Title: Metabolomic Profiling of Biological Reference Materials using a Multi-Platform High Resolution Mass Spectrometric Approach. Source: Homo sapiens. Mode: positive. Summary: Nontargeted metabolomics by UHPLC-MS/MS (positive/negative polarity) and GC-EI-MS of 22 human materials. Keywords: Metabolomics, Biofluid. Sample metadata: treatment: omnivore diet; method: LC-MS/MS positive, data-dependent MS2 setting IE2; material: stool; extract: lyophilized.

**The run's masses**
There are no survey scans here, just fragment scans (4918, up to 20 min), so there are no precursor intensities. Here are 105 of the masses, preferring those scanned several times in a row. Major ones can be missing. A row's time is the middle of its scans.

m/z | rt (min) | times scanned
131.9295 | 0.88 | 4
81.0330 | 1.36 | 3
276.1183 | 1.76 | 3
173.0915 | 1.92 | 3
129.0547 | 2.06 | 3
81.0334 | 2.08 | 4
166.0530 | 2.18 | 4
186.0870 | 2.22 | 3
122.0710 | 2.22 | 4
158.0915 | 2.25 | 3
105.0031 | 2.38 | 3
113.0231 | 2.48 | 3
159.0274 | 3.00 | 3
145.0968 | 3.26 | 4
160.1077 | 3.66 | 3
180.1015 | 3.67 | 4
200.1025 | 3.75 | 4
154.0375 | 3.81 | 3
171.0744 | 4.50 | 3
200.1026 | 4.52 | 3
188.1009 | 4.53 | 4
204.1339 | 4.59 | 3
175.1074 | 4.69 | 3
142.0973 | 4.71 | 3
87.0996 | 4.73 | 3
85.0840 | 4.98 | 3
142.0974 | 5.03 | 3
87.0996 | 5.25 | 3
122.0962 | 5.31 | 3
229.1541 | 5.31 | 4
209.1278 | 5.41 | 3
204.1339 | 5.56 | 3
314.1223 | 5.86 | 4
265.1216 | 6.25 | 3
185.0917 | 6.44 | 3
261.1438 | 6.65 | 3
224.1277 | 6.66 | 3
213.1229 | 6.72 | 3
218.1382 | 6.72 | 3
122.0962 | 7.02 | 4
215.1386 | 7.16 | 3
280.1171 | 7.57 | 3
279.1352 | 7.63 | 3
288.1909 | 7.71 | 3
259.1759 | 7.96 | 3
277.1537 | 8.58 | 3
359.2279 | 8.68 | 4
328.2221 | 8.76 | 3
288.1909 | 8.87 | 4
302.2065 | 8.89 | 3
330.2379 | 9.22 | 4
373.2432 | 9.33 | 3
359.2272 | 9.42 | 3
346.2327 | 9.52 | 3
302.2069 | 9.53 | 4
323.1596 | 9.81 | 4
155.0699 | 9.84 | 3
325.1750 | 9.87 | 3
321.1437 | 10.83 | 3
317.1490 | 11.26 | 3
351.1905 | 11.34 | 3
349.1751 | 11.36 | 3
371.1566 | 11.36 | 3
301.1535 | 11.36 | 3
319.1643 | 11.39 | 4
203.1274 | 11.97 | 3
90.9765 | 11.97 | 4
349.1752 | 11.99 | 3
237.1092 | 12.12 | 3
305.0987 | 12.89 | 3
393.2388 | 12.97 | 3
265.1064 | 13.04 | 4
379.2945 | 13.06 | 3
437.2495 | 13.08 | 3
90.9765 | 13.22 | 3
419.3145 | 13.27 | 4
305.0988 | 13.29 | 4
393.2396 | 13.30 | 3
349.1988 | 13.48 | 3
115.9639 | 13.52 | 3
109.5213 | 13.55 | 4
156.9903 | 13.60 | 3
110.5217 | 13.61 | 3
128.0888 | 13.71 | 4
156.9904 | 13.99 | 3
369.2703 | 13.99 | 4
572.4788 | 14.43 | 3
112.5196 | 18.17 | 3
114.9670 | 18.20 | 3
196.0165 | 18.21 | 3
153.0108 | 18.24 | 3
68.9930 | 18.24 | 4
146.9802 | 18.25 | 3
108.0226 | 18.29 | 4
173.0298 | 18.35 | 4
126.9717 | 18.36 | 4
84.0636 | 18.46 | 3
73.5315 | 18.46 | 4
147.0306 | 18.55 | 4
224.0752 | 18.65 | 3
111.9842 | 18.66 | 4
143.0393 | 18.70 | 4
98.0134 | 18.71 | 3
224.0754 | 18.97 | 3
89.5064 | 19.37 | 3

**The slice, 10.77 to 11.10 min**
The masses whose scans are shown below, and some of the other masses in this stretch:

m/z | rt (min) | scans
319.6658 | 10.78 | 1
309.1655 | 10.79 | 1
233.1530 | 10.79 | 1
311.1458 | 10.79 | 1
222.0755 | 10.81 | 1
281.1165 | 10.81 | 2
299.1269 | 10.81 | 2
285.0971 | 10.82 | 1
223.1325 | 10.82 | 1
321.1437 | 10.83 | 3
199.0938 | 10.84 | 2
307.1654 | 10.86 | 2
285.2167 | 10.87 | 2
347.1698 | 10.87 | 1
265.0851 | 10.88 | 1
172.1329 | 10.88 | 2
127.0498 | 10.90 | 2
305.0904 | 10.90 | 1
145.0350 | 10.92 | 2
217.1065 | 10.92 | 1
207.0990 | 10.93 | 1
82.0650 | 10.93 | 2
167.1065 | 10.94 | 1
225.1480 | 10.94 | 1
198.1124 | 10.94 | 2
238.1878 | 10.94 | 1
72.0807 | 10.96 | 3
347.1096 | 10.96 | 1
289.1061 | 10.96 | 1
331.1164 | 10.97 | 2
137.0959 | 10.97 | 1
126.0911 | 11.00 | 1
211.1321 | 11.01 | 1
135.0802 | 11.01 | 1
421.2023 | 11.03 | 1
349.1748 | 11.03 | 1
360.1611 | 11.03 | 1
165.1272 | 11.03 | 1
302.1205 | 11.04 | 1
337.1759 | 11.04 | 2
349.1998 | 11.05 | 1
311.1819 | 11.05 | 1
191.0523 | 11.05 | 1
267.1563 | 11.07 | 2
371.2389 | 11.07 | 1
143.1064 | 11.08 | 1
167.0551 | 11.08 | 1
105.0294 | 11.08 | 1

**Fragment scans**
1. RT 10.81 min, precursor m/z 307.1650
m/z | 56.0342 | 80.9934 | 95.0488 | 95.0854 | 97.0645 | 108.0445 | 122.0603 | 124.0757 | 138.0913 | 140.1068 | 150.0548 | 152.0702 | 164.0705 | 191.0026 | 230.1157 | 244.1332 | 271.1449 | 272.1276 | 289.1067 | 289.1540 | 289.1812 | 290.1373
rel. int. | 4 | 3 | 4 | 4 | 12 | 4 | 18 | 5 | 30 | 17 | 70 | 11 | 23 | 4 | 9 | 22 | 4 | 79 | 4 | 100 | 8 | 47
Ion formula C16H23N2O4+; adduct and structure open. Confidence 0.98.
Annotated peaks:
- 95.0854: C7H11+
- 97.0645: C6H9O+
- 122.0603: C7H8NO+ loss of C9H15NO3
- 124.0757: C7H10NO+ loss of C9H13NO3
- 138.0913: C8H12NO+ loss of C8H11NO3
- 140.1068: C8H14NO+ loss of C8H9NO3
- 150.0548: C8H8NO2+ loss of C8H15NO2
- 152.0702: C8H10NO2+ loss of C8H13NO2
- 164.0705: C9H10NO2+ loss of C7H13NO2
- 244.1332: C15H18NO2+ loss of CH5NO2
- 272.1276: C16H18NO3+ loss of H2O + NH3
- 289.1540: C16H21N2O3+ loss of H2O
- 290.1373: C16H20NO4+ loss of NH3

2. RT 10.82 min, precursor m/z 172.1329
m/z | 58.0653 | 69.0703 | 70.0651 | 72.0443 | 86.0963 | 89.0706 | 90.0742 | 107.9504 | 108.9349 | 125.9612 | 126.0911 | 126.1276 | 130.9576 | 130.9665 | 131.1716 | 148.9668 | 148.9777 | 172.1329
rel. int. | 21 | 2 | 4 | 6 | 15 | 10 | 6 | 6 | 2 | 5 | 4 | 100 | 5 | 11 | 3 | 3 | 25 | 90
Ion C9H18NO2+, likely [M+H]+ of C9H17NO2; structure open. Confidence 0.91. Likely class: Carboxylic acids and derivatives.
Ranked candidates for C9H17NO2 [M+H]+:
- 0.07 2-(cyclopropylamino)-4-methylpentanoic acid, CC(C)CC(NC1CC1)C(=O)O
- 0.07 4-methyl-2-(prop-2-enylamino)pentanoic acid, C=CCNC(CC(C)C)C(=O)O
- 0.06 3-methyl-2-(prop-2-enylamino)pentanoic acid, C=CCNC(C(=O)O)C(C)CC
- 0.05 2-(cyclopropylamino)-3-methylpentanoic acid, CCC(C)C(NC1CC1)C(=O)O
- 0.75 none of these
Annotated peaks:
- 58.0653: C3H8N+ loss of C6H10O2
- 72.0443: C3H6NO+ loss of C6H12O
- 86.0963: C5H12N+ loss of C4H6O2
- 126.1276: C8H16N+ loss of CH2O2
- 172.1329: C9H18NO2+ (precursor)

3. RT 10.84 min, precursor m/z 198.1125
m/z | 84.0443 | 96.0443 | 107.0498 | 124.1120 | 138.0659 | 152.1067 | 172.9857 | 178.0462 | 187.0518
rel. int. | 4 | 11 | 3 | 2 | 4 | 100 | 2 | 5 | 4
[M+H]+ of C10H15NO3; a weak lead is 2-(furan-2-ylamino)-4-methylpentanoic acid, CC(C)CC(Nc1ccco1)C(=O)O or something close to it. Confidence 0.63.
Annotated peaks:
- 96.0443: C5H6NO+ loss of C5H10O2
- 152.1067: C9H14NO+ loss of CH2O2

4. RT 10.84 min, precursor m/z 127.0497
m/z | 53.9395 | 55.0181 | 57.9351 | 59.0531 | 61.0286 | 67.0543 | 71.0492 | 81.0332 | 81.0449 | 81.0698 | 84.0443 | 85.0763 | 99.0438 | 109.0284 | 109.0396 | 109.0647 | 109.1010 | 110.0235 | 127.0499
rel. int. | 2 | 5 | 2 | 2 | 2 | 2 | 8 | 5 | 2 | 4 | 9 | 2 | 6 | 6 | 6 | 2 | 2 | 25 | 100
Likely Thymine, Cc1cnc(O)nc1O (C5H6N2O2, [M+H]+). Confidence 0.86. Likely class: Diazines.
Ranked candidates for C5H6N2O2 [M+H]+:
- 0.86 Thymine, Cc1cnc(O)nc1O
- 0.14 none of these
Annotated peaks:
- 55.0181: C3H3O+ loss of C2H4N2O
- 61.0286: C2H5O2+ loss of C3H2N2
- 71.0492: C4H7O+ loss of CN2O
- 81.0449: C4H5N2+ loss of CH2O2
- 84.0443: C4H6NO+ loss of HNCO
- 109.0396: C5H5N2O+ loss of H2O
- 110.0235: C5H4NO2+ loss of NH3
- 127.0499: C5H7N2O2+ (precursor)

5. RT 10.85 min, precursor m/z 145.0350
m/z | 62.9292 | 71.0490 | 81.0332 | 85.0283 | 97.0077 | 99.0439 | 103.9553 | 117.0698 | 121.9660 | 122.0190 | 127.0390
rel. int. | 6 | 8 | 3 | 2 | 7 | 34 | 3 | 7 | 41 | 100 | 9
Small ions: 99.0439 C5H7O2+, 71.0490 C4H7O+.

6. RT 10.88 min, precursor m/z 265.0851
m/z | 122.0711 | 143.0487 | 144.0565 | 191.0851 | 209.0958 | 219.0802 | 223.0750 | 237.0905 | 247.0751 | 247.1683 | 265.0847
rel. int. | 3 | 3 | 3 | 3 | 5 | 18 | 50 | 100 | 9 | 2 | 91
Ion formula C17H13O3+; adduct and structure open. Confidence 1.00. Likely class: Naphthalenes.
Annotated peaks:
- 209.0958: C15H13O+ loss of C2O2
- 219.0802: C16H11O+ loss of CH2O2
- 223.0750: C15H11O2+ loss of C2H2O
- 237.0905: C16H13O2+ loss of CO
- 247.0751: C17H11O2+ loss of H2O
- 265.0847: C17H13O3+ (precursor)

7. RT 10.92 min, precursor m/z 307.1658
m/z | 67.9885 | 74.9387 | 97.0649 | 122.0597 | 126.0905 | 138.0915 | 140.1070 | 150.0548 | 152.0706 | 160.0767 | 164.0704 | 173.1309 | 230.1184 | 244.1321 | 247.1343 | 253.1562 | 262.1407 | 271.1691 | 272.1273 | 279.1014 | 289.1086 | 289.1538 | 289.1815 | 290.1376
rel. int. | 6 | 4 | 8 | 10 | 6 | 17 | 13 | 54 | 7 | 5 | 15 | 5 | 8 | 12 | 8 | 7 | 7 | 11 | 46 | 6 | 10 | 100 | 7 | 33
Ion formula C16H23N2O4+; adduct and structure open. Confidence 0.98.
Annotated peaks:
- 97.0649: C6H9O+
- 122.0597: C7H8NO+ loss of C9H15NO3
- 126.0905: C7H12NO+ loss of C9H11NO3
- 138.0915: C8H12NO+ loss of C8H11NO3
- 140.1070: C8H14NO+ loss of C8H9NO3
- 150.0548: C8H8NO2+ loss of C8H15NO2
- 152.0706: C8H10NO2+ loss of C8H13NO2
- 164.0704: C9H10NO2+ loss of C7H13NO2
- 244.1321: C15H18NO2+ loss of CH5NO2
- 272.1273: C16H18NO3+ loss of H2O + NH3
- 289.1538: C16H21N2O3+ loss of H2O
- 290.1376: C16H20NO4+ loss of NH3

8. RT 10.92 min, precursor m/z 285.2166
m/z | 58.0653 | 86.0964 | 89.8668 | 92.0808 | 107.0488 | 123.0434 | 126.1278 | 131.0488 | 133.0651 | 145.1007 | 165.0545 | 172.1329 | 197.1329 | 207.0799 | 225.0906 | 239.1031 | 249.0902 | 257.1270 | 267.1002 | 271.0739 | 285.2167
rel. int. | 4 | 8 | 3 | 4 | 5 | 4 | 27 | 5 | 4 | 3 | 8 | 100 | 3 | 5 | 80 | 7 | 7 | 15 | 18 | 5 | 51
Ion C15H29N2O3+, likely [M+H]+ of C15H28N2O3; structure open. A better scan would help confirm this. Confidence 0.87.
Annotated peaks:
- 58.0653: C3H8N+
- 86.0964: C5H12N+ loss of C10H17NO3
- 107.0488: C7H7O+
- 126.1278: C8H16N+ loss of C7H13NO3
- 131.0488: C9H7O+
- 133.0651: C9H9O+
- 172.1329: C9H18NO2+ loss of C6H11NO
- 285.2167: C15H29N2O3+ (precursor)

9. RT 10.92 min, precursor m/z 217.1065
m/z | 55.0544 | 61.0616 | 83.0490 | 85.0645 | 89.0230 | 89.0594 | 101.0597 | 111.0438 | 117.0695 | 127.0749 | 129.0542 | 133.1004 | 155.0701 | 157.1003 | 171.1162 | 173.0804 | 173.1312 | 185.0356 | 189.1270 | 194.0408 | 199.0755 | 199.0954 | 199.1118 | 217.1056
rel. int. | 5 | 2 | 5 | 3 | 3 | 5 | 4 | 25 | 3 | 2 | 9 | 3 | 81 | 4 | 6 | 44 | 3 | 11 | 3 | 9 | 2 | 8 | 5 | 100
[M+H]+ of C10H16O5; a weak lead is Lactone G (AA-DEG), O=C1CCCCC(=O)OCCOCCO1 or something close to it. Confidence 0.60.
Ranked candidates for C10H16O5 [M+H]+:
- 0.34 Lactone G (AA-DEG), O=C1CCCCC(=O)OCCOCCO1
- 0.66 none of these
Annotated peaks:
- 55.0544: C4H7+ loss of C6H10O5
- 83.0490: C5H7O+ loss of C5H10O4
- 89.0594: C4H9O2+ loss of C6H8O3
- 101.0597: C5H9O2+ loss of C5H8O3
- 111.0438: C6H7O2+ loss of C4H10O3
- 129.0542: C6H9O3+ loss of C4H8O2
- 155.0701: C8H11O3+ loss of C2H6O2
- 173.0804: C8H13O4+ loss of C2H4O
- 199.0954: C10H15O4+ loss of H2O
- 217.1056: C10H17O5+ (precursor)

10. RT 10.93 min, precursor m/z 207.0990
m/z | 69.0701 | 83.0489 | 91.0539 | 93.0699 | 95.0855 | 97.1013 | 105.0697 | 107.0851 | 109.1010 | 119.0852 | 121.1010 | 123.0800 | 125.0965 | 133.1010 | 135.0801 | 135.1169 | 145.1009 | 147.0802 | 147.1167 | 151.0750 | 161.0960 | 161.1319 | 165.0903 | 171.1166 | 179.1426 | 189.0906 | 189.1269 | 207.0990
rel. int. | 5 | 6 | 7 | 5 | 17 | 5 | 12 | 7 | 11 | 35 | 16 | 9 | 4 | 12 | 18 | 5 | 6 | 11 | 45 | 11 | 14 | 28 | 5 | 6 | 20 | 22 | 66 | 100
Best ion formula, uncertain: C10H16NaO3+. This ion alone may not settle the call.

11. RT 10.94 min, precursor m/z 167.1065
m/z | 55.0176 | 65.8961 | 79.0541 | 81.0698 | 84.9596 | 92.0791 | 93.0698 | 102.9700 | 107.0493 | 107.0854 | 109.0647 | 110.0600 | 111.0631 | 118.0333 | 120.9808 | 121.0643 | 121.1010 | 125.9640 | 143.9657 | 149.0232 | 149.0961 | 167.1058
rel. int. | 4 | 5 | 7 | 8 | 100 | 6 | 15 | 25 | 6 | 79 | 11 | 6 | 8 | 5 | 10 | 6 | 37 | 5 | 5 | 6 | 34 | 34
Ion formula C10H15O2+; adduct and structure open. Confidence 1.00.
Annotated peaks:
- 79.0541: C6H7+ loss of C4H8O2
- 81.0698: C6H9+ loss of C4H6O2
- 93.0698: C7H9+ loss of C3H6O2
- 107.0493: C7H7O+ loss of C3H8O
- 107.0854: C8H11+ loss of C2H4O2
- 109.0647: C7H9O+ loss of C3H6O
- 121.0643: C8H9O+ loss of C2H6O
- 121.1010: C9H13+ loss of CH2O2
- 149.0961: C10H13O+ loss of H2O
- 167.1058: C10H15O2+ (precursor)

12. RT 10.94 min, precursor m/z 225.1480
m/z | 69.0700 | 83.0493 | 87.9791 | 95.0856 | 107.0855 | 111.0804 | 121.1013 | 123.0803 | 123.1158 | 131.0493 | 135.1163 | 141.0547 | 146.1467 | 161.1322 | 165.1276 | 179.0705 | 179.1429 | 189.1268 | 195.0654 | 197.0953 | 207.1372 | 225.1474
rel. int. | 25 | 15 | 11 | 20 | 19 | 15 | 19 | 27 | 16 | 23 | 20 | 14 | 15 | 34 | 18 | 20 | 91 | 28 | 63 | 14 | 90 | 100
Ion C13H21O3+, likely [M+H]+ of C13H20O3; structure open. Confidence 0.79.
Annotated peaks:
- 69.0700: C5H9+ loss of C8H12O3
- 83.0493: C5H7O+ loss of C8H14O2
- 95.0856: C7H11+ loss of C6H10O3
- 107.0855: C8H11+ loss of C5H10O3
- 111.0804: C7H11O+ loss of C6H10O2
- 121.1013: C9H13+ loss of C4H8O3
- 123.0803: C8H11O+ loss of C5H10O2
- 123.1158: C9H15+ loss of C4H6O3
- 135.1163: C10H15+ loss of C3H6O3
- 141.0547: C7H9O3+ loss of C6H12
- 161.1322: C12H17+ loss of CH2O2 + H2O
- 165.1276: C11H17O+ loss of C2H4O2
- 179.1429: C12H19O+ loss of CH2O2
- 189.1268: C13H17O+ loss of 2 H2O
- 207.1372: C13H19O2+ loss of H2O
- 225.1474: C13H21O3+ (precursor)

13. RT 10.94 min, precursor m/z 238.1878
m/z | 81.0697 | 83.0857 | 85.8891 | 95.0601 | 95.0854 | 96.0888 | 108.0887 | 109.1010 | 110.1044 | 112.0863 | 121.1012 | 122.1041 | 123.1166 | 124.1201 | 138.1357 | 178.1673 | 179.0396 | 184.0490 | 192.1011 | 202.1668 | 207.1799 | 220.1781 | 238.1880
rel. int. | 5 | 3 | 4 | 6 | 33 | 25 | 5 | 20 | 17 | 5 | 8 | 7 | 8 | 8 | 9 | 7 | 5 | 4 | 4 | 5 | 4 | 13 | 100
Ion formula C15H25O2+; adduct and structure open. The selected precursor is its M+1 isotope peak.

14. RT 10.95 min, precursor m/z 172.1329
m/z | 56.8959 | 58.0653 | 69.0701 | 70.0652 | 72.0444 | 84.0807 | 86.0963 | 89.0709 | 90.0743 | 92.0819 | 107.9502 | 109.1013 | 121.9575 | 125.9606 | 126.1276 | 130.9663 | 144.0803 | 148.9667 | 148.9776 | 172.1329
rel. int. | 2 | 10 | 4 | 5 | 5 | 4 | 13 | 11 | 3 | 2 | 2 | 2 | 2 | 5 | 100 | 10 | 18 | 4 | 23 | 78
Best ion formula, uncertain: C9H18NO2+. This ion alone may not settle the call. Confidence 0.83.
Annotated peaks:
- 69.0701: C5H9+ loss of C4H9NO2
- 172.1329: C9H18NO2+ (precursor)

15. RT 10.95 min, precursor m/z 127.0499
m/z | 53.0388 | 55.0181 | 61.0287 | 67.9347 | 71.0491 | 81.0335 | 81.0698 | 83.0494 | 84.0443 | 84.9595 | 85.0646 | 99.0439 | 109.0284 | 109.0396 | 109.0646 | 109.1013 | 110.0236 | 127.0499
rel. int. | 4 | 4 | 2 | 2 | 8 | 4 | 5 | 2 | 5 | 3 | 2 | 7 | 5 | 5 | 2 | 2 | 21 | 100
Likely Thymine, Cc1cnc(O)nc1O (C5H6N2O2, [M+H]+). Confidence 0.86.
Ranked candidates for C5H6N2O2 [M+H]+:
- 0.86 Thymine, Cc1cnc(O)nc1O
- 0.14 none of these
Annotated peaks:
- 53.0388: C4H5+ loss of CH2N2O2
- 55.0181: C3H3O+ loss of C2H4N2O
- 61.0287: C2H5O2+ loss of C3H2N2
- 71.0491: C4H7O+ loss of CN2O
- 84.0443: C4H6NO+ loss of HNCO
- 109.0396: C5H5N2O+ loss of H2O
- 110.0236: C5H4NO2+ loss of NH3
- 127.0499: C5H7N2O2+ (precursor)

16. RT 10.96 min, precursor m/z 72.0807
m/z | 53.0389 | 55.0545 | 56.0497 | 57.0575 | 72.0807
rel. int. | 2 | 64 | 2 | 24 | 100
Ion C4H10N+, likely [M+H]+ of C4H9N; structure open. Confidence 0.92.
Ranked candidates:
- 0.38 Pyrrolidine, C1CCNC1 as [M+H]+
- 0.05 1-amino-2-methylpropan-2-ol, CC(C)(O)CN as [M+H-H2O]+
- 0.57 none of these
Annotated peaks:
- 55.0545: C4H7+ loss of NH3
- 72.0807: C4H10N+ (precursor)

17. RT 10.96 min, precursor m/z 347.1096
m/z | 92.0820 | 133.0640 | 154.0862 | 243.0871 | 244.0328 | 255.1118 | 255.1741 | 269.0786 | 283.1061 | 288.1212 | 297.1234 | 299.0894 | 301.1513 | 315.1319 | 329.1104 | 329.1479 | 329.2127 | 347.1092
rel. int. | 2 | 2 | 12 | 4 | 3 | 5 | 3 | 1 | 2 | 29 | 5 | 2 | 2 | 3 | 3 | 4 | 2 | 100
Best ion formula, uncertain: C16H20NaO7+. This ion alone may not settle the call.

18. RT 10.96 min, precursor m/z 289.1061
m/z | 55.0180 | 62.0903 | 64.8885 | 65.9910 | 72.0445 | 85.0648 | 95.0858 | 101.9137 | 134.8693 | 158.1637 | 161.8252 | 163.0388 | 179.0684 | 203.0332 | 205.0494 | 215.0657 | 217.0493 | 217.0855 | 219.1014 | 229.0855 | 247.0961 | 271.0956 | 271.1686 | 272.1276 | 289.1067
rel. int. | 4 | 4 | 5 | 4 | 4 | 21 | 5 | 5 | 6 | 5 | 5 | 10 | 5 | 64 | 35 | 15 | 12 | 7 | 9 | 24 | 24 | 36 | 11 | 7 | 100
Ion formula C16H17O5+; adduct and structure open. Confidence 1.00.
Annotated peaks:
- 55.0180: C3H3O+
- 85.0648: C5H9O+
- 95.0858: C7H11+ loss of C9H6O5
- 163.0388: C9H7O3+ loss of C7H10O2
- 203.0332: C11H7O4+ loss of C5H10O
- 205.0494: C11H9O4+ loss of C5H8O
- 217.0493: C12H9O4+ loss of C4H8O
- 217.0855: C13H13O3+ loss of C3H4O2
- 219.1014: C13H15O3+ loss of C3H2O2
- 229.0855: C14H13O3+ loss of C2H4O2
- 247.0961: C14H15O4+ loss of C2H2O
- 271.0956: C16H15O4+ loss of H2O
- 289.1067: C16H17O5+ (precursor)

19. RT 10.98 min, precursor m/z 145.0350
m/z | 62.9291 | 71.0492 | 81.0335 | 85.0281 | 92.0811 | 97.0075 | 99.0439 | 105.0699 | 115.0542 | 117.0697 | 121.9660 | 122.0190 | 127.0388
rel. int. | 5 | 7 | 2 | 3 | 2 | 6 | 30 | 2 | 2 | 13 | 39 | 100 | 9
Small ions: 99.0439 C5H7O2+, 71.0492 C4H7O+.

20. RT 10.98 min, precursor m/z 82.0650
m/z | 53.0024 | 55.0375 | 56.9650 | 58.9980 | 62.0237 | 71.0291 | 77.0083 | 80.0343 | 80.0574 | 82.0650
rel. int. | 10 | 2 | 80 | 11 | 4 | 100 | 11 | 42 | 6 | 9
Ion formula C5H8N+; adduct and structure open. This ion alone may not settle the call. Much of the strong signal is not assigned to this ion.

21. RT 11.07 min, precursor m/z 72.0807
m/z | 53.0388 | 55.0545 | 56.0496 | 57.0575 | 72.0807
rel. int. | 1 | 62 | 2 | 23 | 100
Ion C4H10N+, likely [M+H]+ of C4H9N; structure open. Confidence 0.92.
Ranked candidates:
- 0.38 Pyrrolidine, C1CCNC1 as [M+H]+
- 0.05 1-amino-2-methylpropan-2-ol, CC(C)(O)CN as [M+H-H2O]+
- 0.57 none of these
Annotated peaks:
- 55.0545: C4H7+ loss of NH3
- 72.0807: C4H10N+ (precursor)

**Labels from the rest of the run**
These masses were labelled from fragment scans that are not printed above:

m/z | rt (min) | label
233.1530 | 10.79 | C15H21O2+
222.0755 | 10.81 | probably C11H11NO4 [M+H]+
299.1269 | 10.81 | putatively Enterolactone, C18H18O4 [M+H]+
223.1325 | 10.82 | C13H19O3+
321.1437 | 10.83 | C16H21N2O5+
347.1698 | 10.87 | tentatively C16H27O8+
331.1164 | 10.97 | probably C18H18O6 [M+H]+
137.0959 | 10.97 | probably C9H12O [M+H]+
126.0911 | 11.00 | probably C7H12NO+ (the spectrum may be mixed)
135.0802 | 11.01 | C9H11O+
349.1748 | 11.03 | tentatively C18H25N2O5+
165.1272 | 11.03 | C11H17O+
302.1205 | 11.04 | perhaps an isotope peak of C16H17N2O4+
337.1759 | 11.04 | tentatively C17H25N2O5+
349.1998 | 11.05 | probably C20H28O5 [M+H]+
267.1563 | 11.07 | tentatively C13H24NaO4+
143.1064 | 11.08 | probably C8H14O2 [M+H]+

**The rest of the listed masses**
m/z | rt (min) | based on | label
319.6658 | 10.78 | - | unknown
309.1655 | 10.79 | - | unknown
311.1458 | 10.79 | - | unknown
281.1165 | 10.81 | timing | probably [M+H-H2O]+ of the molecule that gives 299.1269 (putatively Enterolactone)
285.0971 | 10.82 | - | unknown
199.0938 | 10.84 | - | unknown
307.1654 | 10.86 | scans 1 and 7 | C16H23N2O4+
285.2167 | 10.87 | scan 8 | probably C15H28N2O3 [M+H]+
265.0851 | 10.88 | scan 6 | C17H13O3+
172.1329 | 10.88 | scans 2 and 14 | probably C9H17NO2 [M+H]+
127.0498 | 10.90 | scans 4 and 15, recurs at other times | likely Thymine, C5H6N2O2 [M+H]+ (perhaps background, or a peak's tail)
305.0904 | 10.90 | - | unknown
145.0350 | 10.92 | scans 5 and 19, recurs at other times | unknown (perhaps background, or a peak's tail)
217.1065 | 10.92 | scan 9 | tentatively Lactone G (AA-DEG) or an isomer, C10H16O5 [M+H]+, usually a lab contaminant
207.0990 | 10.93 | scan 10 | tentatively C10H16NaO3+
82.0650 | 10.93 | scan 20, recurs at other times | probably C5H8N+ (the spectrum may be mixed) (perhaps background, or a peak's tail)
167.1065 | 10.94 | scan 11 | C10H15O2+
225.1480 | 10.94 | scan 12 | probably C13H20O3 [M+H]+
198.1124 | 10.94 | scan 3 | tentatively 2-(furan-2-ylamino)-4-methylpentanoic acid or an isomer, C10H15NO3 [M+H]+
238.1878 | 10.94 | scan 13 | perhaps an isotope peak of C15H25O2+
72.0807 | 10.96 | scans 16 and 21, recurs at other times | probably C4H9N [M+H]+ (perhaps background, or a peak's tail)
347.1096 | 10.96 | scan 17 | tentatively C16H20NaO7+
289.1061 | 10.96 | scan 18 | C16H17O5+
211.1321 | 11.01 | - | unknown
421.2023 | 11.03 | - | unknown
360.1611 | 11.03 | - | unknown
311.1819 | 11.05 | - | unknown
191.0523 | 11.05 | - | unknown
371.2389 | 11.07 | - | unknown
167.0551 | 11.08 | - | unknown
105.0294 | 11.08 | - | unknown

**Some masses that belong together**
- At 10.81 min, 2 masses probably come from one molecule, putatively Enterolactone (C18H18O4): 299.1269 [M+H]+ and 281.1165 [M+H-H2O]+.